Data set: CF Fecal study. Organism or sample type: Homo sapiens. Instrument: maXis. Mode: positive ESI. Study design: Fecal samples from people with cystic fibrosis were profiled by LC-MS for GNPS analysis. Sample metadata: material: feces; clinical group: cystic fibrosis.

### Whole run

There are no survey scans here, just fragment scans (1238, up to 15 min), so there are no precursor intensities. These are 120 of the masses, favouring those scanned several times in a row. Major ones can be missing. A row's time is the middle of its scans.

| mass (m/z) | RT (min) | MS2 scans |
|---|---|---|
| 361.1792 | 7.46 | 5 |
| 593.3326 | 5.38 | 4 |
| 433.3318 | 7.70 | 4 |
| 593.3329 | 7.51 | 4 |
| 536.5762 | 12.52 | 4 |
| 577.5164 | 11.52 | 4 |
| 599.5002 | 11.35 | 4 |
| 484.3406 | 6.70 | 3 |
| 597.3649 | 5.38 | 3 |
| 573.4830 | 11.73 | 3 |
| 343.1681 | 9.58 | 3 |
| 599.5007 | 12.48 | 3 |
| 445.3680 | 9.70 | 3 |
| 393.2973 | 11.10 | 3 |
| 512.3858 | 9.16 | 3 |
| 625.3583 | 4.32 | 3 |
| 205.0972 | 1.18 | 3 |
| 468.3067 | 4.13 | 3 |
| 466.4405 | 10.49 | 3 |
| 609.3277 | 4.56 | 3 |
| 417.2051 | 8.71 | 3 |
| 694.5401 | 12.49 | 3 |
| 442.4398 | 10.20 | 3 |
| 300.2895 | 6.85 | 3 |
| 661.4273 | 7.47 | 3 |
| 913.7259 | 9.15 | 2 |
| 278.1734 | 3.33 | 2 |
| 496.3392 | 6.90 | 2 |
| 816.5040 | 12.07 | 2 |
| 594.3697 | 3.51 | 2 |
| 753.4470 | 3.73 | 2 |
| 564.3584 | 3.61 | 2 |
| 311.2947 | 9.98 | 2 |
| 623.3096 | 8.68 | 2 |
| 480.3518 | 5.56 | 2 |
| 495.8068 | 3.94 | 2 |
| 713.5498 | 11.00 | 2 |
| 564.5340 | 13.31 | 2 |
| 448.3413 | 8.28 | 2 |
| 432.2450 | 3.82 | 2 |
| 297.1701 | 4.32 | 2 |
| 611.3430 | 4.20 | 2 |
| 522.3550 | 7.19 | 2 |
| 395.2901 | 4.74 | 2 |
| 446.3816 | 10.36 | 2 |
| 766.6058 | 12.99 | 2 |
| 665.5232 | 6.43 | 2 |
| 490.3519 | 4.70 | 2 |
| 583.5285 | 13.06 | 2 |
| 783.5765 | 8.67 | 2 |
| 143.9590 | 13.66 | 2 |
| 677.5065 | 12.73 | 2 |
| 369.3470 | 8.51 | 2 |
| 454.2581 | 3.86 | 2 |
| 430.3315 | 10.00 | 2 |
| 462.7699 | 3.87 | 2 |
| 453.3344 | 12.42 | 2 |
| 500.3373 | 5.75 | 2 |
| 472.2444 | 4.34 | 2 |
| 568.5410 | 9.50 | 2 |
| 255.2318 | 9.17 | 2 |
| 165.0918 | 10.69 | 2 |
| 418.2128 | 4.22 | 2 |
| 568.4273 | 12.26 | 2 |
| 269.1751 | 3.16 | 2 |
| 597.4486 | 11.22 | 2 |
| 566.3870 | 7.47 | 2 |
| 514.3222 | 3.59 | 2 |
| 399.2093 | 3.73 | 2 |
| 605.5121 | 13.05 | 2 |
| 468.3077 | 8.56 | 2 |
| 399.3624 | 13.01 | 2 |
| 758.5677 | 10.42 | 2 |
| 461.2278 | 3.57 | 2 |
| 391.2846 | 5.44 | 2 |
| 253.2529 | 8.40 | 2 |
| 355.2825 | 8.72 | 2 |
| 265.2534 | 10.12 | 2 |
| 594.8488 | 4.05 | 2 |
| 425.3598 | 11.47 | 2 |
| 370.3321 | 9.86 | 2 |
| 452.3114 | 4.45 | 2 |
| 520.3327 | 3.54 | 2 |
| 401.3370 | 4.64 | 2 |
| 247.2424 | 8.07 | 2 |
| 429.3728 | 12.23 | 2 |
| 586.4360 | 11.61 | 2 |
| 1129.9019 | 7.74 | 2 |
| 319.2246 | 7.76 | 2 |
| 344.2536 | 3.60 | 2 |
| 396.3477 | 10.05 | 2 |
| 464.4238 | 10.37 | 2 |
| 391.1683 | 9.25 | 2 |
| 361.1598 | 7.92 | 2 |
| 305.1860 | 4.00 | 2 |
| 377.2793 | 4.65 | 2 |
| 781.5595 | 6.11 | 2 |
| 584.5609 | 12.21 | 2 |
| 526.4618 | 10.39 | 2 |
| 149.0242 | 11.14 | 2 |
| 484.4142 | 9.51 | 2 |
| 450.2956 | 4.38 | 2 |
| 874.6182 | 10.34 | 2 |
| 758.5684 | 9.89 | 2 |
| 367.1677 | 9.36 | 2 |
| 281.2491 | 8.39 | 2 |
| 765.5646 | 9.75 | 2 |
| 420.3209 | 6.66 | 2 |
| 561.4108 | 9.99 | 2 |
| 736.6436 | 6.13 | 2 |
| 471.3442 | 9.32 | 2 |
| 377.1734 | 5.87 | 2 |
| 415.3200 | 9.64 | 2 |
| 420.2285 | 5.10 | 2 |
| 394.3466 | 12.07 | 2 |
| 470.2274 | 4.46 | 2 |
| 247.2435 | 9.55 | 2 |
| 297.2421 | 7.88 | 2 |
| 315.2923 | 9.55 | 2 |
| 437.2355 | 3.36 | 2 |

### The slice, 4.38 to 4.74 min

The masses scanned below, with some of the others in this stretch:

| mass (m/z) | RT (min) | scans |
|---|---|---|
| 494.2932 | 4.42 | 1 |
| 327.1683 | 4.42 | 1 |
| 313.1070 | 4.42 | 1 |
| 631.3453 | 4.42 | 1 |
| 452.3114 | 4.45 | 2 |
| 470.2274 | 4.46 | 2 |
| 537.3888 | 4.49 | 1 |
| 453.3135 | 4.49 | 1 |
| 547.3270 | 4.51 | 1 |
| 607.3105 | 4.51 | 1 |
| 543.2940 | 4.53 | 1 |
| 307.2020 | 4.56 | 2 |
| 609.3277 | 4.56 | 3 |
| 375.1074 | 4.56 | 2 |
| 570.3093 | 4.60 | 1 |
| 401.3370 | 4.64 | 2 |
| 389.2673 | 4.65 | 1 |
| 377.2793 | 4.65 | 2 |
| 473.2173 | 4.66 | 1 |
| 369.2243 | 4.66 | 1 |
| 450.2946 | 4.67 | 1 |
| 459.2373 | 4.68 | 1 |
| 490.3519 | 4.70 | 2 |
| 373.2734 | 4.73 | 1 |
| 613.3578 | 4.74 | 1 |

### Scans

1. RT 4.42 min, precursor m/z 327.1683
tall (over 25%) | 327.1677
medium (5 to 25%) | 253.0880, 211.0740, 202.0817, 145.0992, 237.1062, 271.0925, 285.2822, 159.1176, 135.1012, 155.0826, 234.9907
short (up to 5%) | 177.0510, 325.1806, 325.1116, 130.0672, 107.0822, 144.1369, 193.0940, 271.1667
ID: Ion formula C17H24N2NaO3+; adduct and structure open. This scan alone may not settle the call.

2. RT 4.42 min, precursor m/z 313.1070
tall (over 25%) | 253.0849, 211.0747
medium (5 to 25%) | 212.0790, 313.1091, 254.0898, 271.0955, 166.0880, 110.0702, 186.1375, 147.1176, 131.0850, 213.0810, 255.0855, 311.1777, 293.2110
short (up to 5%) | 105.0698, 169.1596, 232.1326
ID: Ion formula C18H17O5+; adduct and structure open. Confidence 0.98.
Fragment ions: 105.0698 = C8H9+; 131.0850 = C10H11+ (loss of C8H6O5); 211.0747 = C14H11O2+ (loss of C4H6O3); 253.0849 = C16H13O3+ (loss of C2H4O2); 271.0955 = C16H15O4+ (loss of C2H2O); 313.1091 = C18H17O5+ (precursor)

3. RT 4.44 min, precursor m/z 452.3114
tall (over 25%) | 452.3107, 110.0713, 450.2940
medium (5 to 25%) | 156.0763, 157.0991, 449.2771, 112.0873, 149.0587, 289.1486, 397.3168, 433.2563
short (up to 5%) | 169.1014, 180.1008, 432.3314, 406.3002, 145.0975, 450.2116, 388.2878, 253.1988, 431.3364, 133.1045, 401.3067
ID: Ion formula probably C24H42N3O5+.

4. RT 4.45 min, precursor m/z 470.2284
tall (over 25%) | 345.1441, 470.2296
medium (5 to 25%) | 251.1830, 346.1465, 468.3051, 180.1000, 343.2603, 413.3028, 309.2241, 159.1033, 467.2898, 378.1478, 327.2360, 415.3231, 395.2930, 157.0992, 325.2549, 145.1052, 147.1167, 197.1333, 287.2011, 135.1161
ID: Fragments with one fitting formula: 147.1167 C11H15+, 135.1161 C10H15+.

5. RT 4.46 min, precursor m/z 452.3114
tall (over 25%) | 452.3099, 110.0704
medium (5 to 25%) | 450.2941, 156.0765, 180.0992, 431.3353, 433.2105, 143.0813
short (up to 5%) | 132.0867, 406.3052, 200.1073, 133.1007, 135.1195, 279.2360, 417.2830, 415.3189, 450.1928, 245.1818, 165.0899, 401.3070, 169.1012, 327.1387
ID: Ion C24H42N3O5+, likely [M+H]+ of C24H41N3O5; structure open. Confidence 0.87. Likely class: Carboxylic acids and derivatives. This scan alone may not settle the call.
Fragment ions: 110.0704 = C5H8N3+; 133.1007 = C10H13+; 143.0813 = C6H11N2O2+; 156.0765 = C6H10N3O2+; 169.1012 = C13H13+; 200.1073 = C13H14NO+; 406.3052 = C23H40N3O3+ (loss of CH2O2); 452.3099 = C24H42N3O5+ (precursor)
Possible structures for C24H41N3O5 [M+H]+ (probability): 0.10 O=C(O)CCCCCCCCCCCCCCCCC(=O)NC(Cc1cnc[nH]1)C(=O)O (in silico); 0.03 O=C(CCCCCCCC1OC1CCCCCCCCO)NC(Cc1cnc[nH]1)C(=O)O (in silico); 0.87 something else

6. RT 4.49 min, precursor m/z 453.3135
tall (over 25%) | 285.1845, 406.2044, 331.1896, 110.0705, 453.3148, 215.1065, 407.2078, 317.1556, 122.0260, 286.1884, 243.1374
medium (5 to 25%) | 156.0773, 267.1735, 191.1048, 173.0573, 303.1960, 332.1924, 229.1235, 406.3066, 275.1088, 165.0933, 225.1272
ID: Fragments with one fitting formula: 110.0705 C5H8N3+. Often a marker: 110.0705 (histidine immonium); isomers are possible.

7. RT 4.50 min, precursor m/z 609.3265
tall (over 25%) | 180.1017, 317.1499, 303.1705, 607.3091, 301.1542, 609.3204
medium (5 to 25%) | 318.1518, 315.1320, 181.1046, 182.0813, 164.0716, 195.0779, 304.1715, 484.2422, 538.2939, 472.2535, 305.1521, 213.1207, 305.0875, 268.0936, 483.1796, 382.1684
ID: Ion C33H45N4O7+, likely [M+H]+ of C33H44N4O7; structure open. This scan alone may not settle the call. Confidence 0.80.
Fragment ions: 180.1017 = C10H14NO2+; 182.0813 = C9H12NO3+; 195.0779 = C12H9N3+•; 268.0936 = C11H14N3O5+; 301.1542 = C17H21N2O3+; 303.1705 = C17H23N2O3+; 305.0875 = C13H13N4O5+; 315.1320 = C17H19N2O4+; 317.1499 = C17H21N2O4+; 484.2422 = C26H34N3O6+ (loss of C7H11NO)
Possible structures for C33H44N4O7 [M+H]+ (probability): 0.22 CCC1=C(C)C(Cc2[nH]c(Cc3[nH]c(CC4NC(=O)C(C)=C4CCO)c(C)c3CCC(=O)O)c(CCC(=O)O)c2C)NC1=O; 0.03 CC=C1C(=O)NC(Cc2[nH]c(Cc3[nH]c(=CC4NC(=O)C(C)C4CC)c(=CO)c3CCC(=O)O)c(CCC(=O)O)c2C)C1C; 0.03 CCC1C(=O)NC(Cc2[nH]c(Cc3[nH]c(C=C4NC(=O)C(C)C4CC)c(C)c3CCC(=O)O)c(CCC(=O)O)c2C)C1=CO; 0.72 something else

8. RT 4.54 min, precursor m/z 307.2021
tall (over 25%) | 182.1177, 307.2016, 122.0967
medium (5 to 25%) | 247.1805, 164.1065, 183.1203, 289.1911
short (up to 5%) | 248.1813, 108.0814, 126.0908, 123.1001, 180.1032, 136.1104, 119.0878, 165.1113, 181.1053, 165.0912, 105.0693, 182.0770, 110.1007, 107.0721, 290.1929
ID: Ion formula probably C17H27N2O3+. Confidence 0.51.
Fragment ions: 122.0967 = C8H12N+ (loss of C9H15NO3); 164.1065 = C10H14NO+ (loss of C7H13NO2); 182.1177 = C10H16NO2+ (loss of C7H11NO); 247.1805 = C15H23N2O+ (loss of C2H4O2); 289.1911 = C17H25N2O2+ (loss of H2O); 307.2016 = C17H27N2O3+ (precursor)

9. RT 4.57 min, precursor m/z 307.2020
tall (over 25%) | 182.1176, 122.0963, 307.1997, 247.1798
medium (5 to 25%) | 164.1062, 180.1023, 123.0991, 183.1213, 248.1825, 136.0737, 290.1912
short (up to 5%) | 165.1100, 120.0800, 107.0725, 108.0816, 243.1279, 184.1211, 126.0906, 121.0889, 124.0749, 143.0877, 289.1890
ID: Ion C17H27N2O3+, likely [M+H]+ of C17H26N2O3; structure open. This scan alone may not settle the call. Confidence 0.74.
Fragment ions: 108.0816 = C7H10N+ (loss of C10H17NO3); 120.0800 = C8H10N+ (loss of C9H17NO3); 122.0963 = C8H12N+ (loss of C9H15NO3); 164.1062 = C10H14NO+ (loss of C7H13NO2); 180.1023 = C10H14NO2+ (loss of C7H13NO); 182.1176 = C10H16NO2+ (loss of C7H11NO); 247.1798 = C15H23N2O+ (loss of C2H4O2); 307.1997 = C17H27N2O3+ (precursor)

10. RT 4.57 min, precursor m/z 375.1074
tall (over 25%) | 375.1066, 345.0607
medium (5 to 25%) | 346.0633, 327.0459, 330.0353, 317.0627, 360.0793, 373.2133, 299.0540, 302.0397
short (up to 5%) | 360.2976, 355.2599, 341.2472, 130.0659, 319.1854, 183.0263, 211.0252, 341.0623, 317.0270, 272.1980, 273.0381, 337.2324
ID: Ion C19H19O8+, likely [M+H]+ of C19H18O8; structure open. Confidence 0.83.
Fragment ions: 273.0381 = C14H9O6+ (loss of C5H10O2); 299.0540 = C16H11O6+ (loss of C3H8O2); 345.0607 = C17H13O8+ (loss of C2H6); 375.1066 = C19H19O8+ (precursor)

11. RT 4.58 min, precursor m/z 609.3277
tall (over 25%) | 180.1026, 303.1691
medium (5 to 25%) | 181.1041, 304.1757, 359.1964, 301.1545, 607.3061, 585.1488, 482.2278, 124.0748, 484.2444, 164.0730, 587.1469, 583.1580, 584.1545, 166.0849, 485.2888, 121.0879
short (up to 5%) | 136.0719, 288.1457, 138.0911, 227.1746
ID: Ion C33H45N4O7+, likely [M+H]+ of C33H44N4O7; structure open. Confidence 0.82.
Fragment ions: 124.0748 = C7H10NO+; 136.0719 = C3H10N3O3+; 138.0911 = C8H12NO+; 180.1026 = C10H14NO2+; 227.1746 = C12H23N2O2+; 301.1545 = C17H21N2O3+; 303.1691 = C17H23N2O3+; 304.1757 = C14H26NO6+; 359.1964 = C20H27N2O4+; 482.2278 = C26H32N3O6+ (loss of C7H13NO); 484.2444 = C26H34N3O6+ (loss of C7H11NO)

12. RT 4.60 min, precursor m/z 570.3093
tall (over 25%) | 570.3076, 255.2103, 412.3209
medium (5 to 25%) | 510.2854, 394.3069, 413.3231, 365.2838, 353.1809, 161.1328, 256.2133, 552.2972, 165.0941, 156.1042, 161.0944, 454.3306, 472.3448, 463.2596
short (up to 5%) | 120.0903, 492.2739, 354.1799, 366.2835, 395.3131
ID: Ion C29H48NO8S+, likely [M+H]+ of C29H47NO8S; structure open. Confidence 0.90.
Fragment ions: 161.1328 = C12H17+; 165.0941 = C7H17O2S+; 255.2103 = C19H27+; 365.2838 = C26H37O+; 394.3069 = C24H42O4+•; 412.3209 = C27H42NO2+ (loss of C2H6O6S); 454.3306 = C26H46O6+•; 510.2854 = C27H44NO6S+ (loss of C2H4O2); 552.2972 = C29H46NO7S+ (loss of H2O); 570.3076 = C29H48NO8S+ (precursor)

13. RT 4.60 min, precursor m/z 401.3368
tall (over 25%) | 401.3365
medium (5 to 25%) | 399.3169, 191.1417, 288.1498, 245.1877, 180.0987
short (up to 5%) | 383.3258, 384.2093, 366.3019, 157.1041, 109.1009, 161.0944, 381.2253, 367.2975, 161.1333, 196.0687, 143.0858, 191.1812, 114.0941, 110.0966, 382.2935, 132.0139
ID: Ion formula probably C22H45N2O4+. The call may need more than this one scan.

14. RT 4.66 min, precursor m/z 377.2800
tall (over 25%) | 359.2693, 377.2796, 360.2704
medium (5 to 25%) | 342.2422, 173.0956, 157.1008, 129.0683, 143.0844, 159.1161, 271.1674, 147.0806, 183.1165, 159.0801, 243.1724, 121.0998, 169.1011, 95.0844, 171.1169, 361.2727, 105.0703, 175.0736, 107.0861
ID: Ion C22H37N2O3+, likely [M+H]+ of C22H36N2O3; structure open. Confidence 0.76.
Fragment ions: 105.0703 = C8H9+; 107.0861 = C8H11+; 147.0806 = C10H11O+; 157.1008 = C12H13+; 159.0801 = C11H11O+; 159.1161 = C12H15+; 169.1011 = C13H13+; 171.1169 = C13H15+; 173.0956 = C12H13O+; 183.1165 = C14H15+; 342.2422 = C22H32NO2+ (loss of H2O + NH3); 359.2693 = C22H35N2O2+ (loss of H2O); 377.2796 = C22H37N2O3+ (precursor)
Possible structures for C22H36N2O3 [M+H]+ (probability): 0.15 CC(=NO)C1CCC2C3CCC4CC(=NO)CCC4(C)C3C(C)(O)CC12C; 0.85 something else

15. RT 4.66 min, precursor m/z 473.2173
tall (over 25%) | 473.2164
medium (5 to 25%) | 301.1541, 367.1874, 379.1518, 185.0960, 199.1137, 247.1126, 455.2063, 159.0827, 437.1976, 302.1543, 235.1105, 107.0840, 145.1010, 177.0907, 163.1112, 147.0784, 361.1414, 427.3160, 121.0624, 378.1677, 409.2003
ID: Ion formula probably C26H33O8+.

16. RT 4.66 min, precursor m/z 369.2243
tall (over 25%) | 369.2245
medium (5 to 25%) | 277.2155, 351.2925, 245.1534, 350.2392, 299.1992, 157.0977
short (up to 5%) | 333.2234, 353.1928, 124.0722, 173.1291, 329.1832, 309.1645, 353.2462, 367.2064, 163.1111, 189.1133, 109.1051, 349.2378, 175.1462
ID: Ion formula C18H34NaO6+; adduct and structure open. Another ion of the same compound would help confirm this.

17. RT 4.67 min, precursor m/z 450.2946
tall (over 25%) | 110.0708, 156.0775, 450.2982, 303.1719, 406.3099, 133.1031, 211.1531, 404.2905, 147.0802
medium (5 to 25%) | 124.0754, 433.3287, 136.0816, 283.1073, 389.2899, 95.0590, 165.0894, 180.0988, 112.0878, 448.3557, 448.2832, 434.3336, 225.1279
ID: Losses from the precursor: CH2O2 to 404.2905. Fragments with one fitting formula: 110.0708 C5H8N3+. Often a marker: 110.0708 (histidine immonium); isomers are possible. Formula candidates: C24H40N3O5+, score 0.08.

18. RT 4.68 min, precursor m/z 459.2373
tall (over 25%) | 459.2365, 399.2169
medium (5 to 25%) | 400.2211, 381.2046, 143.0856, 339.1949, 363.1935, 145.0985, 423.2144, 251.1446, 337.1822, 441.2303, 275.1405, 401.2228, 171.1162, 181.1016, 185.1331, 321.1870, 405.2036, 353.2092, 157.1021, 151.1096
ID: Ion formula C26H35O7+; adduct and structure open. Confidence 0.95.
Fragment ions: 143.0856 = C11H11+; 157.1021 = C12H13+; 171.1162 = C13H15+; 181.1016 = C14H13+; 185.1331 = C14H17+; 339.1949 = C22H27O3+ (loss of C4H8O4); 353.2092 = C23H29O3+ (loss of C3H6O4); 363.1935 = C24H27O3+; 381.2046 = C24H29O4+ (loss of C2H6O3); 399.2169 = C24H31O5+ (loss of C2H4O2); 405.2036 = C26H29O4+ (loss of 3 H2O); 423.2144 = C26H31O5+ (loss of 2 H2O); 459.2365 = C26H35O7+ (precursor)

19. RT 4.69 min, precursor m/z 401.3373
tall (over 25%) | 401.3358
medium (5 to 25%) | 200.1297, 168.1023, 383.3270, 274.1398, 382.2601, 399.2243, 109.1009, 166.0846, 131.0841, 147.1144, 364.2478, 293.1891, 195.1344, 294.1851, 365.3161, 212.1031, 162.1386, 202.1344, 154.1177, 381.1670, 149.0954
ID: Ion formula probably C22H45N2O4+. Possibly formed in the source.

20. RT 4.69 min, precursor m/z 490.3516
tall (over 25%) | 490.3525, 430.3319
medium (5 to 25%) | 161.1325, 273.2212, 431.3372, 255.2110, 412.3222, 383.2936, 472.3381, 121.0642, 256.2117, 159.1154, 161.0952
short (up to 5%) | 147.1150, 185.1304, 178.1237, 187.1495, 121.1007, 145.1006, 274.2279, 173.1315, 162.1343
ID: Ion C29H48NO5+, likely [M+H]+ of C29H47NO5; structure open. Confidence 0.90. Likely class: Steroids and steroid derivatives.
Fragment ions: 121.0642 = C8H9O+; 121.1007 = C9H13+; 145.1006 = C11H13+; 161.0952 = C11H13O+; 161.1325 = C12H17+; 173.1315 = C13H17+; 255.2110 = C19H27+; 273.2212 = C19H29O+; 383.2936 = C26H39O2+ (loss of C3H9NO3); 412.3222 = C27H42NO2+ (loss of C2H6O3); 430.3319 = C27H44NO3+ (loss of C2H4O2); 490.3525 = C29H48NO5+ (precursor)
Possible structures for C29H47NO5 [M+H]+ (probability): 0.15 CC(=O)OC1CC(CO)CNC12OC1CC3C4CCC5CC(O)CCC5(C)C4CCC3(C)C1C2C (in silico); 0.03 CC(=O)OC1CCC2(C)C(CCC3C2CCC2(C)C3CC3OC4(NCC(CO)CC4O)C(C)C32)C1 (in silico); 0.82 something else

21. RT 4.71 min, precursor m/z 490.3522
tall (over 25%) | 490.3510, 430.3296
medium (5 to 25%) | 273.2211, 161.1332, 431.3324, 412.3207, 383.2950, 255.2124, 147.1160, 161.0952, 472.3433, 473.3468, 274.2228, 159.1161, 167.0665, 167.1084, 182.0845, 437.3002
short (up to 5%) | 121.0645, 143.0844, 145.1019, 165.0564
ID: Ion C29H48NO5+, likely [M+H]+ of C29H47NO5; structure open. Confidence 0.88.
Fragment ions: 121.0645 = C8H9O+; 145.1019 = C11H13+; 147.1160 = C11H15+; 159.1161 = C12H15+; 161.0952 = C11H13O+; 161.1332 = C12H17+; 165.0564 = C12H7N+•; 273.2211 = C19H29O+; 383.2950 = C26H39O2+ (loss of C3H9NO3); 412.3207 = C27H42NO2+ (loss of C2H6O3); 430.3296 = C27H44NO3+ (loss of C2H4O2); 472.3433 = C29H46NO4+ (loss of H2O); 473.3468 = C29H47NO4+•; 490.3510 = C29H48NO5+ (precursor)
Possible structures for C29H47NO5 [M+H]+ (probability): 0.15 CC(=O)OC1CC(CO)CNC12OC1CC3C4CCC5CC(O)CCC5(C)C4CCC3(C)C1C2C (in silico); 0.03 CC(=O)OC1CCC2(C)C(CCC3C2CCC2(C)C3CC3OC4(NCC(CO)CC4O)C(C)C32)C1 (in silico); 0.82 something else

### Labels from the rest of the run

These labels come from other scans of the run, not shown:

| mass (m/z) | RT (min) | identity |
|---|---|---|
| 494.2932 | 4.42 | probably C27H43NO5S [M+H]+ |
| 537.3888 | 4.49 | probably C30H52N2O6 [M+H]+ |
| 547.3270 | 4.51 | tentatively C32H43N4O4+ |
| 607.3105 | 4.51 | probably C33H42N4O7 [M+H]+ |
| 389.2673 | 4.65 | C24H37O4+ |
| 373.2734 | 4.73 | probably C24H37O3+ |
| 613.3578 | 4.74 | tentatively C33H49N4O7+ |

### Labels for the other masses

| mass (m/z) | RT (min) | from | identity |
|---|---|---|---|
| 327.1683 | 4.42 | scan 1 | probably C17H24N2NaO3+ |
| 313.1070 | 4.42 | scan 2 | C18H17O5+ |
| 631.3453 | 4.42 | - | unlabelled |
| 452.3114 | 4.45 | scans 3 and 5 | probably C24H41N3O5 [M+H]+ |
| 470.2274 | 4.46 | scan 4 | unlabelled |
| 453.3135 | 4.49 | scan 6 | unlabelled |
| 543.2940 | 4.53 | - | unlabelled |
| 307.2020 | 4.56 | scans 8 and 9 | probably C17H26N2O3 [M+H]+ |
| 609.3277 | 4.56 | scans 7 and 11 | probably C33H44N4O7 [M+H]+ |
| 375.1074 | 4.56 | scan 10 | probably C19H18O8 [M+H]+ |
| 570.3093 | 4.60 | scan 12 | probably C29H47NO8S [M+H]+ |
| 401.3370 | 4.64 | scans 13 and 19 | tentatively C22H45N2O4+ |
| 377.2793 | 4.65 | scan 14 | probably C22H36N2O3 [M+H]+ |
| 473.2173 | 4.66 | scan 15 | tentatively C26H33O8+ |
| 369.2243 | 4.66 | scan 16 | probably C18H34NaO6+ |
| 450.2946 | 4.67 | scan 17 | unlabelled |
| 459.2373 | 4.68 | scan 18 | C26H35O7+ |
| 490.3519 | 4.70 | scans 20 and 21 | probably C29H47NO5 [M+H]+ |